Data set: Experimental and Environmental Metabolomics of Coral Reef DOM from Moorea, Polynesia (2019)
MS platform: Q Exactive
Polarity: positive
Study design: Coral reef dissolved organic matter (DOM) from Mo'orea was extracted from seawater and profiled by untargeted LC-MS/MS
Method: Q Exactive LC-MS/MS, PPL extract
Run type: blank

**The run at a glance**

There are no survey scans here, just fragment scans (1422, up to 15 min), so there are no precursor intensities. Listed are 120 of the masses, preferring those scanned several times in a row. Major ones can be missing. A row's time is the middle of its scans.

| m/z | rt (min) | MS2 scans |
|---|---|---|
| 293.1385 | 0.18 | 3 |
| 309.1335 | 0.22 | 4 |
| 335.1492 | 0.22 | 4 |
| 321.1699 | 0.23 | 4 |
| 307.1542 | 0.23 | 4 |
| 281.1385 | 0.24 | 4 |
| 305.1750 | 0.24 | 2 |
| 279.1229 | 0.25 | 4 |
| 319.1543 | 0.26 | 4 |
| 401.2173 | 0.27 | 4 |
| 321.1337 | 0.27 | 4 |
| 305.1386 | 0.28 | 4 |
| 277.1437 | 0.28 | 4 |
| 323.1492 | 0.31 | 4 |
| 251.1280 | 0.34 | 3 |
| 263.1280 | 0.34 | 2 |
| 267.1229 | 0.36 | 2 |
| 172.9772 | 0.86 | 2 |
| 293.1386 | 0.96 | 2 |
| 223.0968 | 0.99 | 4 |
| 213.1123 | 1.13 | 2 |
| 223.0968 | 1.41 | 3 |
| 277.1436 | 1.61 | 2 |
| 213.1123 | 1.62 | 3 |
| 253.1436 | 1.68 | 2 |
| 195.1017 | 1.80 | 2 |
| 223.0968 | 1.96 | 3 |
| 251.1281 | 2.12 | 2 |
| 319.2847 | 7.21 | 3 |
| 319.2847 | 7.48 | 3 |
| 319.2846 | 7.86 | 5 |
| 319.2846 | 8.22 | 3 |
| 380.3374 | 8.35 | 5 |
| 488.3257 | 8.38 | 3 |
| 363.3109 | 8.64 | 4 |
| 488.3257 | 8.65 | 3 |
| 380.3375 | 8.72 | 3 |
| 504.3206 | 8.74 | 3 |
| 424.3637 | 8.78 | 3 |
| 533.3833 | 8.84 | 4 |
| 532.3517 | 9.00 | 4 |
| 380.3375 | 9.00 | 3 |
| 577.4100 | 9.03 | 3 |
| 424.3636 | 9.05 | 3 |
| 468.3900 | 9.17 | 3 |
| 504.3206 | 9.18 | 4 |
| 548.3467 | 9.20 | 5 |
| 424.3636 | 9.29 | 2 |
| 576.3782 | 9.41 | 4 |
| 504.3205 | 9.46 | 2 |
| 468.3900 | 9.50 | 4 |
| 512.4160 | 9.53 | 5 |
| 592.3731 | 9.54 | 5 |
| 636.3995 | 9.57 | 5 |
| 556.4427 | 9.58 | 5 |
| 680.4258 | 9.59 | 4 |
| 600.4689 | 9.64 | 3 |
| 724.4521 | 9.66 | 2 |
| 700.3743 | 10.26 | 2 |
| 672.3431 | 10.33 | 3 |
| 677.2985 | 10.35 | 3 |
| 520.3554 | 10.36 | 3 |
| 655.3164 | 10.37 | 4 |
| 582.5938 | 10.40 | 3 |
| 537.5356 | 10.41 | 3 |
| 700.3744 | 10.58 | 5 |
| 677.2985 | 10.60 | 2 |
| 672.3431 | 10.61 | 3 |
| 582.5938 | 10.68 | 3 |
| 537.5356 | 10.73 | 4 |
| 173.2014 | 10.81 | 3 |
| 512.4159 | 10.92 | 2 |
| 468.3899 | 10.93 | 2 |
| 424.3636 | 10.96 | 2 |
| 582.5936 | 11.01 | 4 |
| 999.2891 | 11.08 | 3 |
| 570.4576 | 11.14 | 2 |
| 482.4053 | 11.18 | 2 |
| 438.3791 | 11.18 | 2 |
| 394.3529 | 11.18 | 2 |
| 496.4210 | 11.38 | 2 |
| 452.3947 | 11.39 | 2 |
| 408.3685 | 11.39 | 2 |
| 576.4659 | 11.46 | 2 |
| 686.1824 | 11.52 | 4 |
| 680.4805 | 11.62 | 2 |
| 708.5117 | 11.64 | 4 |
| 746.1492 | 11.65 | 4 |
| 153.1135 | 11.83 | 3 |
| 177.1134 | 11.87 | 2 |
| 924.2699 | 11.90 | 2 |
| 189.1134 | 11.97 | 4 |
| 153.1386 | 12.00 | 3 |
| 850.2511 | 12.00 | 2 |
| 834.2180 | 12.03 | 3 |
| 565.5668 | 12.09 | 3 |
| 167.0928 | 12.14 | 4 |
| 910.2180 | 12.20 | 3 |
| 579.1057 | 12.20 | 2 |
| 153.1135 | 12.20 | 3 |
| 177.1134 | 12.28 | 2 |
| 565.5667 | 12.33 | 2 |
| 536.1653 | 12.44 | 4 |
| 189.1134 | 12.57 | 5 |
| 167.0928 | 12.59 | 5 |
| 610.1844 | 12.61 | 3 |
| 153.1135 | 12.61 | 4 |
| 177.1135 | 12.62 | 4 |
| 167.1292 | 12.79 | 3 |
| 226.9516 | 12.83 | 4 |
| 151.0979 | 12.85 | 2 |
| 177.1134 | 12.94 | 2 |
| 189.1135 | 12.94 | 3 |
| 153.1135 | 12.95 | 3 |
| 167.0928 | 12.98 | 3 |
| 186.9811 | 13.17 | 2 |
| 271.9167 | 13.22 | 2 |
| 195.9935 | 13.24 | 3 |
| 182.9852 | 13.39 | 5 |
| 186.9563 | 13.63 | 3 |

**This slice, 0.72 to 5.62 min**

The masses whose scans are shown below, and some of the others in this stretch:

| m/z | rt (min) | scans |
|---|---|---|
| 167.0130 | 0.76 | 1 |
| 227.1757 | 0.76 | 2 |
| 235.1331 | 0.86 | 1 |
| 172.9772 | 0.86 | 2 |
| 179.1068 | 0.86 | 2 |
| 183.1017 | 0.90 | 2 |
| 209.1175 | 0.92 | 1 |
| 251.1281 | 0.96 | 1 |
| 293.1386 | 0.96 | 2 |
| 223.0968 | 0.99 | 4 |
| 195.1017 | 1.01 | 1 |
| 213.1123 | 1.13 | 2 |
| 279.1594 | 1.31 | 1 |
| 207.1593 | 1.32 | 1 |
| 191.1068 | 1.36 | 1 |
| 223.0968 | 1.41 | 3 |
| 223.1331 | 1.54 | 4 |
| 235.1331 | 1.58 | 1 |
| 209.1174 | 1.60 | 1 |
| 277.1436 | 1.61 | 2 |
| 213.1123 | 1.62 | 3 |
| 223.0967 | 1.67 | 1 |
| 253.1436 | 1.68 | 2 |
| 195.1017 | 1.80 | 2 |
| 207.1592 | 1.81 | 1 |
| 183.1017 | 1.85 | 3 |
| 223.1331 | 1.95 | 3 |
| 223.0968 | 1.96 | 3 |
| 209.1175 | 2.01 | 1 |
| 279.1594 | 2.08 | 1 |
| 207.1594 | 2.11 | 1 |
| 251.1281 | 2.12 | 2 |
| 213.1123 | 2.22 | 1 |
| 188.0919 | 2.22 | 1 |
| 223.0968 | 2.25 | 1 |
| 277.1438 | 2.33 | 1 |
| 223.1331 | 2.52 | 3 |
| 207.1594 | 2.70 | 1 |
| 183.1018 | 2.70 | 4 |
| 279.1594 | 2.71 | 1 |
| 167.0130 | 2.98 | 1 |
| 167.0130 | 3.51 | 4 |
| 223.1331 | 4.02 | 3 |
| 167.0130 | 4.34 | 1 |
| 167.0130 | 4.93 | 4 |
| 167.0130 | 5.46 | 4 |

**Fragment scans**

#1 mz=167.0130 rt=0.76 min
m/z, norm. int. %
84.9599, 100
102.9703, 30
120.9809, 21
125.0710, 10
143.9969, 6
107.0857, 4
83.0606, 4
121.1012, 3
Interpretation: Reads as inorganic or metal-containing ion.

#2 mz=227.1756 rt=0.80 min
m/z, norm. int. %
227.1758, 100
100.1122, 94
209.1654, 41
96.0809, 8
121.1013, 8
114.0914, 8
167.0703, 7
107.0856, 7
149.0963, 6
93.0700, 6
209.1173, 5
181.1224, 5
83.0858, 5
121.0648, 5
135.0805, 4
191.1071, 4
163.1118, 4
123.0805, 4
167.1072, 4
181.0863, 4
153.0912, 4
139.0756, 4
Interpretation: Composition C12H23N2O2+; not identified further.
Peak assignments:
  83.0858 = C6H11+
  93.0700 = C7H9+
  96.0809 = C6H10N+
  100.1122 = C6H14N+
  107.0856 = C8H11+
  114.0914 = C6H12NO+
  121.0648 = C8H9O+
  121.1013 = C9H13+
  123.0805 = C8H11O+
  135.0805 = C9H11O+
  139.0756 = C8H11O2+ (loss of C4H12N2)
  149.0963 = C10H13O+
  153.0912 = C9H13O2+ (loss of C3H10N2)
  163.1118 = C11H15O+
  167.1072 = C10H15O2+ (loss of C2H8N2)
  181.1224 = C11H17O2+ (loss of CH6N2)
  209.1654 = C12H21N2O+ (loss of H2O)
  227.1758 = precursor

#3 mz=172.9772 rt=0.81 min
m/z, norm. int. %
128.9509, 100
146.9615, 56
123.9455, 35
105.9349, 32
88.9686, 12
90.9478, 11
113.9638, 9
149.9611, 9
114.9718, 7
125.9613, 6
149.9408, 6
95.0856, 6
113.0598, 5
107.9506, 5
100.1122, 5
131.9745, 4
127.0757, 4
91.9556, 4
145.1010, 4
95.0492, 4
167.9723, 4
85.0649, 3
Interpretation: Reads as inorganic or metal-containing ion.

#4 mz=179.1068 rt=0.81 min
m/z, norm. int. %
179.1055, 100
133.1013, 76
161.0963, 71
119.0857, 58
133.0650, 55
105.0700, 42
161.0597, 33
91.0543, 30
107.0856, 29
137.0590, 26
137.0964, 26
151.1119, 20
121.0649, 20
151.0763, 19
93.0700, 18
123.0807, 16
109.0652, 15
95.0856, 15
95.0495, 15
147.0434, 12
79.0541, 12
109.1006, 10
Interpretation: Composition C11H15O2+; not identified further.
Peak assignments:
  79.0541 = C6H7+
  91.0543 = C7H7+ (loss of C4H8O2)
  93.0700 = C7H9+ (loss of C4H6O2)
  95.0495 = C6H7O+ (loss of C5H8O)
  95.0856 = C7H11+ (loss of C4H4O2)
  105.0700 = C8H9+ (loss of C3H6O2)
  107.0856 = C8H11+ (loss of C3H4O2)
  109.0652 = C7H9O+ (loss of C4H6O)
  109.1006 = C8H13+ (loss of C3H2O2)
  119.0857 = C9H11+ (loss of C2H4O2)
  121.0649 = C8H9O+ (loss of C3H6O)
  123.0807 = C8H11O+ (loss of C3H4O)
  133.0650 = C9H9O+ (loss of C2H6O)
  133.1013 = C10H13+ (loss of CH2O2)
  137.0590 = C8H9O2+ (loss of C3H6)
  137.0964 = C9H13O+ (loss of C2H2O)
  151.0763 = C9H11O2+ (loss of C2H4)
  151.1119 = C10H15O+ (loss of CO)
  161.0963 = C11H13O+ (loss of H2O)
  179.1055 = precursor

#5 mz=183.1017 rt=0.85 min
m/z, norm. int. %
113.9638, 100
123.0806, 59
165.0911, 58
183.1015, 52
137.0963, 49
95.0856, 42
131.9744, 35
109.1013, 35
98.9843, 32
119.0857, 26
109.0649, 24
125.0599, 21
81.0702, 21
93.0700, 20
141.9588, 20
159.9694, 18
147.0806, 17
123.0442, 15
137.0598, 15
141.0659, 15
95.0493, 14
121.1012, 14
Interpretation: Ion C10H15O3+, likely [M+H]+ of C10H14O3; structure open.
Peak assignments:
  81.0702 = C6H9+
  93.0700 = C7H9+ (loss of C3H6O3)
  95.0493 = C6H7O+ (loss of C4H8O2)
  95.0856 = C7H11+ (loss of C3H4O3)
  109.0649 = C7H9O+ (loss of C3H6O2)
  109.1013 = C8H13+ (loss of C2H2O3)
  119.0857 = C9H11+ (loss of CH2O2 + H2O)
  121.1012 = C9H13+ (loss of CH2O3)
  123.0442 = C7H7O2+ (loss of C3H8O)
  123.0806 = C8H11O+ (loss of C2H4O2)
  125.0599 = C7H9O2+ (loss of C3H6O)
  137.0598 = C8H9O2+ (loss of C2H6O)
  137.0963 = C9H13O+ (loss of CH2O2)
  147.0806 = C10H11O+ (loss of 2 H2O)
  165.0911 = C10H13O2+ (loss of H2O)
  183.1015 = precursor

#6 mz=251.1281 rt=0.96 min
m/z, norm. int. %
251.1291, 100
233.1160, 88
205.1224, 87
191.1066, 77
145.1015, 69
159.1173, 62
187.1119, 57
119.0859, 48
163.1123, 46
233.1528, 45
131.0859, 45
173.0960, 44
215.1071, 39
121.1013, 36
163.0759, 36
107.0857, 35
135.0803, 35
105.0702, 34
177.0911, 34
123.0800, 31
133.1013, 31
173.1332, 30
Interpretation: Ion C14H19O4+, likely [M+H]+ of C14H18O4; structure open.
Peak assignments:
  105.0702 = C8H9+
  107.0857 = C8H11+
  119.0859 = C9H11+
  121.1013 = C9H13+
  123.0800 = C8H11O+
  131.0859 = C10H11+
  133.1013 = C10H13+
  135.0803 = C9H11O+
  145.1015 = C11H13+
  159.1173 = C12H15+ (loss of C2H4O4)
  163.0759 = C10H11O2+ (loss of C4H8O2)
  163.1123 = C11H15O+ (loss of C3H4O3)
  173.0960 = C12H13O+ (loss of C2H6O3)
  173.1332 = C13H17+ (loss of CH2O4)
  177.0911 = C11H13O2+ (loss of C3H6O2)
  187.1119 = C13H15O+ (loss of CH2O2 + H2O)
  191.1066 = C12H15O2+ (loss of C2H4O2)
  205.1224 = C13H17O2+ (loss of CH2O2)
  215.1071 = C14H15O2+ (loss of 2 H2O)
  251.1291 = precursor

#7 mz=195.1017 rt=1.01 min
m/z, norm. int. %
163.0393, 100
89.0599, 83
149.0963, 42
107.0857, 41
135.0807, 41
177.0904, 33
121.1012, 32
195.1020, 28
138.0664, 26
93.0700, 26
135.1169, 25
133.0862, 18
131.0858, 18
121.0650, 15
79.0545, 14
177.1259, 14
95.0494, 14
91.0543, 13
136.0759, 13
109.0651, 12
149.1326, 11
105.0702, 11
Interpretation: Ion C11H15O3+, likely [M+H]+ of C11H14O3; structure open.
Peak assignments:
  79.0545 = C6H7+
  91.0543 = C7H7+
  93.0700 = C7H9+
  95.0494 = C6H7O+
  105.0702 = C8H9+ (loss of C3H6O3)
  107.0857 = C8H11+ (loss of C3H4O3)
  109.0651 = C7H9O+ (loss of C4H6O2)
  121.0650 = C8H9O+ (loss of C3H6O2)
  121.1012 = C9H13+ (loss of C2H2O3)
  131.0858 = C10H11+ (loss of CH2O2 + H2O)
  135.0807 = C9H11O+ (loss of C2H4O2)
  149.0963 = C10H13O+ (loss of CH2O2)
  177.0904 = C11H13O2+ (loss of H2O)
  195.1020 = precursor

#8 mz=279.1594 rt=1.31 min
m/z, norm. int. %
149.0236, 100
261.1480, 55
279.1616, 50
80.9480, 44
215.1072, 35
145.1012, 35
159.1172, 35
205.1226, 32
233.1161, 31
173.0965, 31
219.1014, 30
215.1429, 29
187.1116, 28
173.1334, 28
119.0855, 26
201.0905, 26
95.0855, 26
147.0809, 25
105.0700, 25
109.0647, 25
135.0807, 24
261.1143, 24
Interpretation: Mass differences fit H2O to 261.1480, CH2O2 + H2O to 215.1429. By mass alone: 173.1334 C13H17+, 159.1172 C12H15+, 145.1012 C11H13+, 135.0807 C9H11O+, 119.0855 C9H11+, 109.0647 C7H9O+, 105.0700 C8H9+, 95.0855 C7H11+.

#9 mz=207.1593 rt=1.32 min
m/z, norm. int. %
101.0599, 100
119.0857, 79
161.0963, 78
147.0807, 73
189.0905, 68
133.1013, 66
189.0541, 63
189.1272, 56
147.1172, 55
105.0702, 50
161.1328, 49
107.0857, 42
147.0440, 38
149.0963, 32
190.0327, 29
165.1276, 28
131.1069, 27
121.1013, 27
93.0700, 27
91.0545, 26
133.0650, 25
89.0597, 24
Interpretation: Ion C10H23O4+, likely [M+H]+ of C10H22O4; structure open. Some main peaks are unassigned, so the spectrum may be mixed.

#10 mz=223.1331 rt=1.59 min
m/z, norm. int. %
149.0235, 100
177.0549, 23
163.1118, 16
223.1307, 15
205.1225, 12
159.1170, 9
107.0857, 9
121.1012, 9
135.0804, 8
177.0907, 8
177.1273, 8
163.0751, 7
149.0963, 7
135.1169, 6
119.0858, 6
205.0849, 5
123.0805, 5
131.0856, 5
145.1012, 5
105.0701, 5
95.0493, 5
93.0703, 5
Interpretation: Ion C13H19O3+, likely [M+H]+ of C13H18O3; structure open. Some main peaks are unassigned, so the spectrum may be mixed.

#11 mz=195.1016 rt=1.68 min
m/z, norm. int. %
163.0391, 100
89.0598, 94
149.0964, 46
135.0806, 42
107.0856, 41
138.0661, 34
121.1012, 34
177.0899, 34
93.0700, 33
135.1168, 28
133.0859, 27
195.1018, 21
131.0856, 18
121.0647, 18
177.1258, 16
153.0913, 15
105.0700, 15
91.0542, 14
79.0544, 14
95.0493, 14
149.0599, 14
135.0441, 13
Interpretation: Ion C11H15O3+, likely [M+H]+ of C11H14O3; structure open.
Peak assignments:
  79.0544 = C6H7+
  91.0542 = C7H7+
  93.0700 = C7H9+
  95.0493 = C6H7O+
  105.0700 = C8H9+ (loss of C3H6O3)
  107.0856 = C8H11+ (loss of C3H4O3)
  121.0647 = C8H9O+ (loss of C3H6O2)
  121.1012 = C9H13+ (loss of C2H2O3)
  131.0856 = C10H11+ (loss of CH2O2 + H2O)
  135.0441 = C8H7O2+ (loss of C3H8O)
  135.0806 = C9H11O+ (loss of C2H4O2)
  149.0599 = C9H9O2+ (loss of C2H6O)
  149.0964 = C10H13O+ (loss of CH2O2)
  153.0913 = C9H13O2+ (loss of C2H2O)
  195.1018 = precursor

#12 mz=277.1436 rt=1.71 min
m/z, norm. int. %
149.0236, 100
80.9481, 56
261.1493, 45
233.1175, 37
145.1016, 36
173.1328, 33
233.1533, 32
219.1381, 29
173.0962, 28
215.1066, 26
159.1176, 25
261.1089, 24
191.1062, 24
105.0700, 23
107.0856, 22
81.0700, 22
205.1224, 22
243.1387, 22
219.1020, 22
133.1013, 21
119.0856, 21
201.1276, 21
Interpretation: Best ion formula, uncertain: C16H21O4+.
Peak assignments:
  81.0700 = C6H9+
  105.0700 = C8H9+
  107.0856 = C8H11+
  119.0856 = C9H11+
  133.1013 = C10H13+
  145.1016 = C11H13+
  149.0236 = C8H5O3+
  159.1176 = C12H15+
  173.0962 = C12H13O+
  173.1328 = C13H17+
  191.1062 = C12H15O2+ (loss of C4H6O2)
  201.1276 = C14H17O+ (loss of C2H4O3)
  205.1224 = C13H17O2+ (loss of C3H4O2)
  215.1066 = C14H15O2+ (loss of C2H6O2)
  219.1020 = C13H15O3+ (loss of C3H6O)
  219.1381 = C14H19O2+ (loss of C2H2O2)
  233.1175 = C14H17O3+ (loss of C2H4O)
  233.1533 = C15H21O2+ (loss of CO2)

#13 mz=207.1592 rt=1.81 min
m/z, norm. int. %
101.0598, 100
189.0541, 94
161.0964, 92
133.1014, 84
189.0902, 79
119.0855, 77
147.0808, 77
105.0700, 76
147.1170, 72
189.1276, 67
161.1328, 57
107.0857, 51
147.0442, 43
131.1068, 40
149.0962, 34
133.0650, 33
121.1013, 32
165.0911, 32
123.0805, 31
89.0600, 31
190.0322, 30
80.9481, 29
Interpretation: Ion C10H23O4+, likely [M+H]+ of C10H22O4; structure open. Some main peaks are unassigned, so the spectrum may be mixed.

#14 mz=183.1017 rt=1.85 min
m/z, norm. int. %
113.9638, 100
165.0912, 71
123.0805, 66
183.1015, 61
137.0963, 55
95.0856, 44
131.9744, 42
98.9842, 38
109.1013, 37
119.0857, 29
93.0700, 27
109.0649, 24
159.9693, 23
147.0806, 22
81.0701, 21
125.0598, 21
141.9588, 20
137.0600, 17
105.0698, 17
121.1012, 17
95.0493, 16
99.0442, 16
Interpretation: Ion C10H15O3+, likely [M+H]+ of C10H14O3; structure open.
Peak assignments:
  81.0701 = C6H9+
  93.0700 = C7H9+ (loss of C3H6O3)
  95.0493 = C6H7O+ (loss of C4H8O2)
  95.0856 = C7H11+ (loss of C3H4O3)
  99.0442 = C5H7O2+ (loss of C5H8O)
  105.0698 = C8H9+ (loss of C2H6O3)
  109.0649 = C7H9O+ (loss of C3H6O2)
  109.1013 = C8H13+ (loss of C2H2O3)
  119.0857 = C9H11+ (loss of CH2O2 + H2O)
  121.1012 = C9H13+ (loss of CH2O3)
  123.0805 = C8H11O+ (loss of C2H4O2)
  125.0598 = C7H9O2+ (loss of C3H6O)
  137.0600 = C8H9O2+ (loss of C2H6O)
  137.0963 = C9H13O+ (loss of CH2O2)
  147.0806 = C10H11O+ (loss of 2 H2O)
  165.0912 = C10H13O2+ (loss of H2O)
  183.1015 = precursor

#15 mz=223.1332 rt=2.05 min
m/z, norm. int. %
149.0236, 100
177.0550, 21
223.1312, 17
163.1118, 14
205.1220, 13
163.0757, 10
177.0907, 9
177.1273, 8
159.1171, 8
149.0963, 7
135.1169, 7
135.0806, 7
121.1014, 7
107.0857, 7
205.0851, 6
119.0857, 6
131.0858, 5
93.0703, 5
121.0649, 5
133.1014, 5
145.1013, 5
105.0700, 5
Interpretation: Ion C13H19O3+, likely [M+H]+ of C13H18O3; structure open. Some main peaks are unassigned, so the spectrum may be mixed.

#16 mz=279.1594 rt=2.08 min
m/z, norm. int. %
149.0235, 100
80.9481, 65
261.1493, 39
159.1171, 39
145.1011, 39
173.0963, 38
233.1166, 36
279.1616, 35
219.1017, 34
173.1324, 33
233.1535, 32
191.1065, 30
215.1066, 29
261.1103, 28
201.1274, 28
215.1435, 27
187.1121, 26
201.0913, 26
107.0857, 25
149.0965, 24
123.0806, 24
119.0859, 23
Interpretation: Ion C16H23O4+, likely [M+H]+ of C16H22O4; structure open.
Peak assignments:
  107.0857 = C8H11+
  119.0859 = C9H11+
  123.0806 = C8H11O+
  145.1011 = C11H13+
  149.0235 = C8H5O3+
  149.0965 = C10H13O+
  159.1171 = C12H15+
  173.0963 = C12H13O+
  173.1324 = C13H17+
  187.1121 = C13H15O+ (loss of C3H8O3)
  191.1065 = C12H15O2+ (loss of C4H8O2)
  201.0913 = C13H13O2+
  201.1274 = C14H17O+ (loss of C2H6O3)
  215.1066 = C14H15O2+
  215.1435 = C15H19O+ (loss of CH2O2 + H2O)
  219.1017 = C13H15O3+ (loss of C3H8O)
  233.1166 = C14H17O3+ (loss of C2H6O)
  233.1535 = C15H21O2+ (loss of CH2O2)
  261.1493 = C16H21O3+ (loss of H2O)
  279.1616 = precursor

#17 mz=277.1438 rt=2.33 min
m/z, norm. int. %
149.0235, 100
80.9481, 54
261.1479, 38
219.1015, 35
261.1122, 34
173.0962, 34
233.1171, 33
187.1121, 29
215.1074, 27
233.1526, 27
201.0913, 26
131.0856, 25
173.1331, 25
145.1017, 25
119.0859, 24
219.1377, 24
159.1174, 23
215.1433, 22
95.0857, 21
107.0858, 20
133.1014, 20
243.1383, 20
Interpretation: Best ion formula, uncertain: C16H21O4+.
Peak assignments:
  95.0857 = C7H11+
  107.0858 = C8H11+
  119.0859 = C9H11+
  131.0856 = C10H11+
  133.1014 = C10H13+
  145.1017 = C11H13+
  149.0235 = C8H5O3+
  159.1174 = C12H15+
  173.0962 = C12H13O+
  173.1331 = C13H17+
  187.1121 = C13H15O+ (loss of C3H6O3)
  201.0913 = C13H13O2+ (loss of C3H8O2)
  215.1074 = C14H15O2+ (loss of C2H6O2)
  215.1433 = C15H19O+ (loss of CH2O3)
  219.1015 = C13H15O3+ (loss of C3H6O)
  219.1377 = C14H19O2+ (loss of C2H2O2)
  233.1171 = C14H17O3+ (loss of C2H4O)
  261.1122 = C15H17O4+ (loss of CH4)

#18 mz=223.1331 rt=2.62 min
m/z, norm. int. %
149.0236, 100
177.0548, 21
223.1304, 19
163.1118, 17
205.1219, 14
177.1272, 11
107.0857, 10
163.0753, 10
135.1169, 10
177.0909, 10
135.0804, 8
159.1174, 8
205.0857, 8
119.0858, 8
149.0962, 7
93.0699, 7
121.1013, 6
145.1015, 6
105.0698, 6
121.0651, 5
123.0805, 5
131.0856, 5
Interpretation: Ion C13H19O3+, likely [M+H]+ of C13H18O3; structure open. Some main peaks are unassigned, so the spectrum may be mixed.

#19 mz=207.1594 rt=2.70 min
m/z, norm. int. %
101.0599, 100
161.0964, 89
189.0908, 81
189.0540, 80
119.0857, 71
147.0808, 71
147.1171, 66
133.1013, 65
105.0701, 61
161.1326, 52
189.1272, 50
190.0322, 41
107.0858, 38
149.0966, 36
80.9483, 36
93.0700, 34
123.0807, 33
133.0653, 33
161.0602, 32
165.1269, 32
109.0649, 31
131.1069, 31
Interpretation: Ion C10H23O4+, likely [M+H]+ of C10H22O4; structure open. Some main peaks are unassigned, so the spectrum may be mixed.

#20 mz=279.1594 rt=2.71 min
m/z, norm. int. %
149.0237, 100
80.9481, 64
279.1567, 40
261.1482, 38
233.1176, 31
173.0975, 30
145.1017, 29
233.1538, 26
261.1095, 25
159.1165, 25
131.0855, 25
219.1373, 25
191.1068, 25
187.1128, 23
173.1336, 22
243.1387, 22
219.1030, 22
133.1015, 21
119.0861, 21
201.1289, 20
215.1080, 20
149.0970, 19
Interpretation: Ion C16H23O4+, likely [M+H]+ of C16H22O4; structure open.
Candidates for C16H22O4 [M+H]+, with the chance of each:
  Dibutyl phthalate, CCCCOC(=O)c1ccccc1C(=O)OCCCC 0.16
  Diisobutyl phthalate, CC(C)COC(=O)c1ccccc1C(=O)OCC(C)C 0.03
  Octyl hydrogen phthalate, CCCCCCCCOC(=O)c1ccccc1C(=O)O 0.03
  MEHP, CCCCC(CC)COC(=O)c1ccccc1C(=O)O 0.03
  not listed 0.75
Peak assignments:
  119.0861 = C9H11+
  131.0855 = C10H11+
  133.1015 = C10H13+
  145.1017 = C11H13+
  149.0237 = C8H5O3+
  149.0970 = C10H13O+
  159.1165 = C12H15+
  173.1336 = C13H17+
  187.1128 = C13H15O+ (loss of C3H8O3)
  191.1068 = C12H15O2+ (loss of C4H8O2)
  219.1373 = C14H19O2+ (loss of C2H4O2)
  233.1176 = C14H17O3+ (loss of C2H6O)
  233.1538 = C15H21O2+ (loss of CH2O2)
  243.1387 = C16H19O2+ (loss of 2 H2O)
  261.1482 = C16H21O3+ (loss of H2O)
  279.1567 = precursor

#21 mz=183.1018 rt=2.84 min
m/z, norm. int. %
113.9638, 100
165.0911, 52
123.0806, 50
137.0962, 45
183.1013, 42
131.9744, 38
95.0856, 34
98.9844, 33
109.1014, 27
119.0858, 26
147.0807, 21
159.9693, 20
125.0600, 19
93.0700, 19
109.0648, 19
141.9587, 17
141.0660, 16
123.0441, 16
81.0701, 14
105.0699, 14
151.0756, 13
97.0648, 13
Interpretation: Ion C10H15O3+, likely [M+H]+ of C10H14O3; structure open.
Peak assignments:
  81.0701 = C6H9+
  93.0700 = C7H9+ (loss of C3H6O3)
  95.0856 = C7H11+ (loss of C3H4O3)
  97.0648 = C6H9O+ (loss of C4H6O2)
  105.0699 = C8H9+ (loss of C2H6O3)
  109.0648 = C7H9O+ (loss of C3H6O2)
  109.1014 = C8H13+ (loss of C2H2O3)
  119.0858 = C9H11+ (loss of CH2O2 + H2O)
  123.0441 = C7H7O2+ (loss of C3H8O)
  123.0806 = C8H11O+ (loss of C2H4O2)
  125.0600 = C7H9O2+ (loss of C3H6O)
  137.0962 = C9H13O+ (loss of CH2O2)
  147.0807 = C10H11O+ (loss of 2 H2O)
  151.0756 = C9H11O2+ (loss of CH4O)
  165.0911 = C10H13O2+ (loss of H2O)
  183.1013 = precursor

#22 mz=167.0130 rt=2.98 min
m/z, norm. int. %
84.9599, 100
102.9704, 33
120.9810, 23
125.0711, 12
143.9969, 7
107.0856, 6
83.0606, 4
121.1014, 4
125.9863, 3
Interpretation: Reads as inorganic or metal-containing ion.

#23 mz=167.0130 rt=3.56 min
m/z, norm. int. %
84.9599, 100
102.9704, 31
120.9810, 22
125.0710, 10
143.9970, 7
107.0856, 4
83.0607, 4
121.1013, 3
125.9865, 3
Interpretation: Reads as inorganic or metal-containing ion.

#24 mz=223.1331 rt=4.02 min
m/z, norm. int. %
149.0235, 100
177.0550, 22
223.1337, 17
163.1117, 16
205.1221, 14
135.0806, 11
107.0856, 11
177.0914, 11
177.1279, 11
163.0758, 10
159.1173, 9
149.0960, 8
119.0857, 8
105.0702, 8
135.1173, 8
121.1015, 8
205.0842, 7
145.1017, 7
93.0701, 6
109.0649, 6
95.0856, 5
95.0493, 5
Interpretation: Ion C13H19O3+, likely [M+H]+ of C13H18O3; structure open. Some main peaks are unassigned, so the spectrum may be mixed.

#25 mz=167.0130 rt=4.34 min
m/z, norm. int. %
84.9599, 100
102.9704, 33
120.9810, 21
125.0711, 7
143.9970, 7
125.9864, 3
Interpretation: Reads as inorganic or metal-containing ion.

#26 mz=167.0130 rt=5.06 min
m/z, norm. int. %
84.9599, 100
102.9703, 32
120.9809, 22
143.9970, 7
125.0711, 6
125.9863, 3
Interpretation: Reads as inorganic or metal-containing ion.

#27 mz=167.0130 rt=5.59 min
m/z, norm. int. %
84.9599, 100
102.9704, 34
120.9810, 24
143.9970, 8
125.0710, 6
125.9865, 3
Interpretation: Reads as inorganic or metal-containing ion.

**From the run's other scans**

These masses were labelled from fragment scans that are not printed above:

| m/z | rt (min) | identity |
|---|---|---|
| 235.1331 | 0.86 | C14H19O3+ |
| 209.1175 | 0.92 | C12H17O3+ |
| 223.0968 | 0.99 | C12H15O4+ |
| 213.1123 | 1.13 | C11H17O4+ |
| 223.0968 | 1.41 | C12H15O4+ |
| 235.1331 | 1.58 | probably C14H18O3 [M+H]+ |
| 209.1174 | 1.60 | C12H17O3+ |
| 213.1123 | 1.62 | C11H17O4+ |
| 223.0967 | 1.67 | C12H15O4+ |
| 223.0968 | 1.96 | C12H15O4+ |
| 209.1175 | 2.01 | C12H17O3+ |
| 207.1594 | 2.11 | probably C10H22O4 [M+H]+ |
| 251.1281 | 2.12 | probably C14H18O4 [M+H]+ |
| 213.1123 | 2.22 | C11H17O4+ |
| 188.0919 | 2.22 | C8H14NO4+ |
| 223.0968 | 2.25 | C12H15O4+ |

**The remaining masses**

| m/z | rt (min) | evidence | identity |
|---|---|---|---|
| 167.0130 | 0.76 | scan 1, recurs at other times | probably an inorganic or metal-containing ion (perhaps background, or a peak's tail) |
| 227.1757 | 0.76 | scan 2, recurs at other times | C12H23N2O2+ (perhaps background, or a peak's tail) |
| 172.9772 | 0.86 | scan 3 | probably an inorganic or metal-containing ion |
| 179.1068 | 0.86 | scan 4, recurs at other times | C11H15O2+ (perhaps background, or a peak's tail) |
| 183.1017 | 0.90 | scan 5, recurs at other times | probably C10H14O3 [M+H]+ (perhaps background, or a peak's tail) |
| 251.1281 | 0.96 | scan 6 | probably C14H18O4 [M+H]+ |
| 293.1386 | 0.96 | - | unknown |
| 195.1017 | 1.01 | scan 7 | probably C11H14O3 [M+H]+ |
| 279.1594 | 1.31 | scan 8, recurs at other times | unknown (perhaps background, or a peak's tail) |
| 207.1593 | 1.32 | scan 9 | probably C10H22O4 [M+H]+ (the spectrum may be mixed) |
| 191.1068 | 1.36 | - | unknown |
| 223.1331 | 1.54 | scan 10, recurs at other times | probably C13H18O3 [M+H]+ (the spectrum may be mixed) (perhaps background, or a peak's tail) |
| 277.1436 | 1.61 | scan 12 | tentatively C16H21O4+ |
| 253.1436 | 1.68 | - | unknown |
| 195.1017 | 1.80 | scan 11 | probably C11H14O3 [M+H]+ |
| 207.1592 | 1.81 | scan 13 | probably C10H22O4 [M+H]+ (the spectrum may be mixed) |
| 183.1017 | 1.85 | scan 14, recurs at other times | probably C10H14O3 [M+H]+ (perhaps background, or a peak's tail) |
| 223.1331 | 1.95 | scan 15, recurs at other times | probably C13H18O3 [M+H]+ (the spectrum may be mixed) (perhaps background, or a peak's tail) |
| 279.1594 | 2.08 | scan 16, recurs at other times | probably C16H22O4 [M+H]+ (perhaps background, or a peak's tail) |
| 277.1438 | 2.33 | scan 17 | tentatively C16H21O4+ |
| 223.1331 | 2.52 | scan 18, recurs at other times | probably C13H18O3 [M+H]+ (the spectrum may be mixed) (perhaps background, or a peak's tail) |
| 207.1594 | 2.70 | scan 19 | probably C10H22O4 [M+H]+ (the spectrum may be mixed) |
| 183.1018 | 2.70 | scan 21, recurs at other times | probably C10H14O3 [M+H]+ (perhaps background, or a peak's tail) |
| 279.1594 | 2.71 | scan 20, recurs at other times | probably C16H22O4 [M+H]+ (perhaps background, or a peak's tail) |
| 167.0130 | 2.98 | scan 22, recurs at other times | probably an inorganic or metal-containing ion (perhaps background, or a peak's tail) |
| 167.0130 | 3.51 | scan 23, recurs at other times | probably an inorganic or metal-containing ion (perhaps background, or a peak's tail) |
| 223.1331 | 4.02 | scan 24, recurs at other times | probably C13H18O3 [M+H]+ (the spectrum may be mixed) (perhaps background, or a peak's tail) |
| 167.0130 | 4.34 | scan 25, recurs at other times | probably an inorganic or metal-containing ion (perhaps background, or a peak's tail) |
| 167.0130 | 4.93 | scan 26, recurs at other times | probably an inorganic or metal-containing ion (perhaps background, or a peak's tail) |
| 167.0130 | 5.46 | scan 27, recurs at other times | probably an inorganic or metal-containing ion (perhaps background, or a peak's tail) |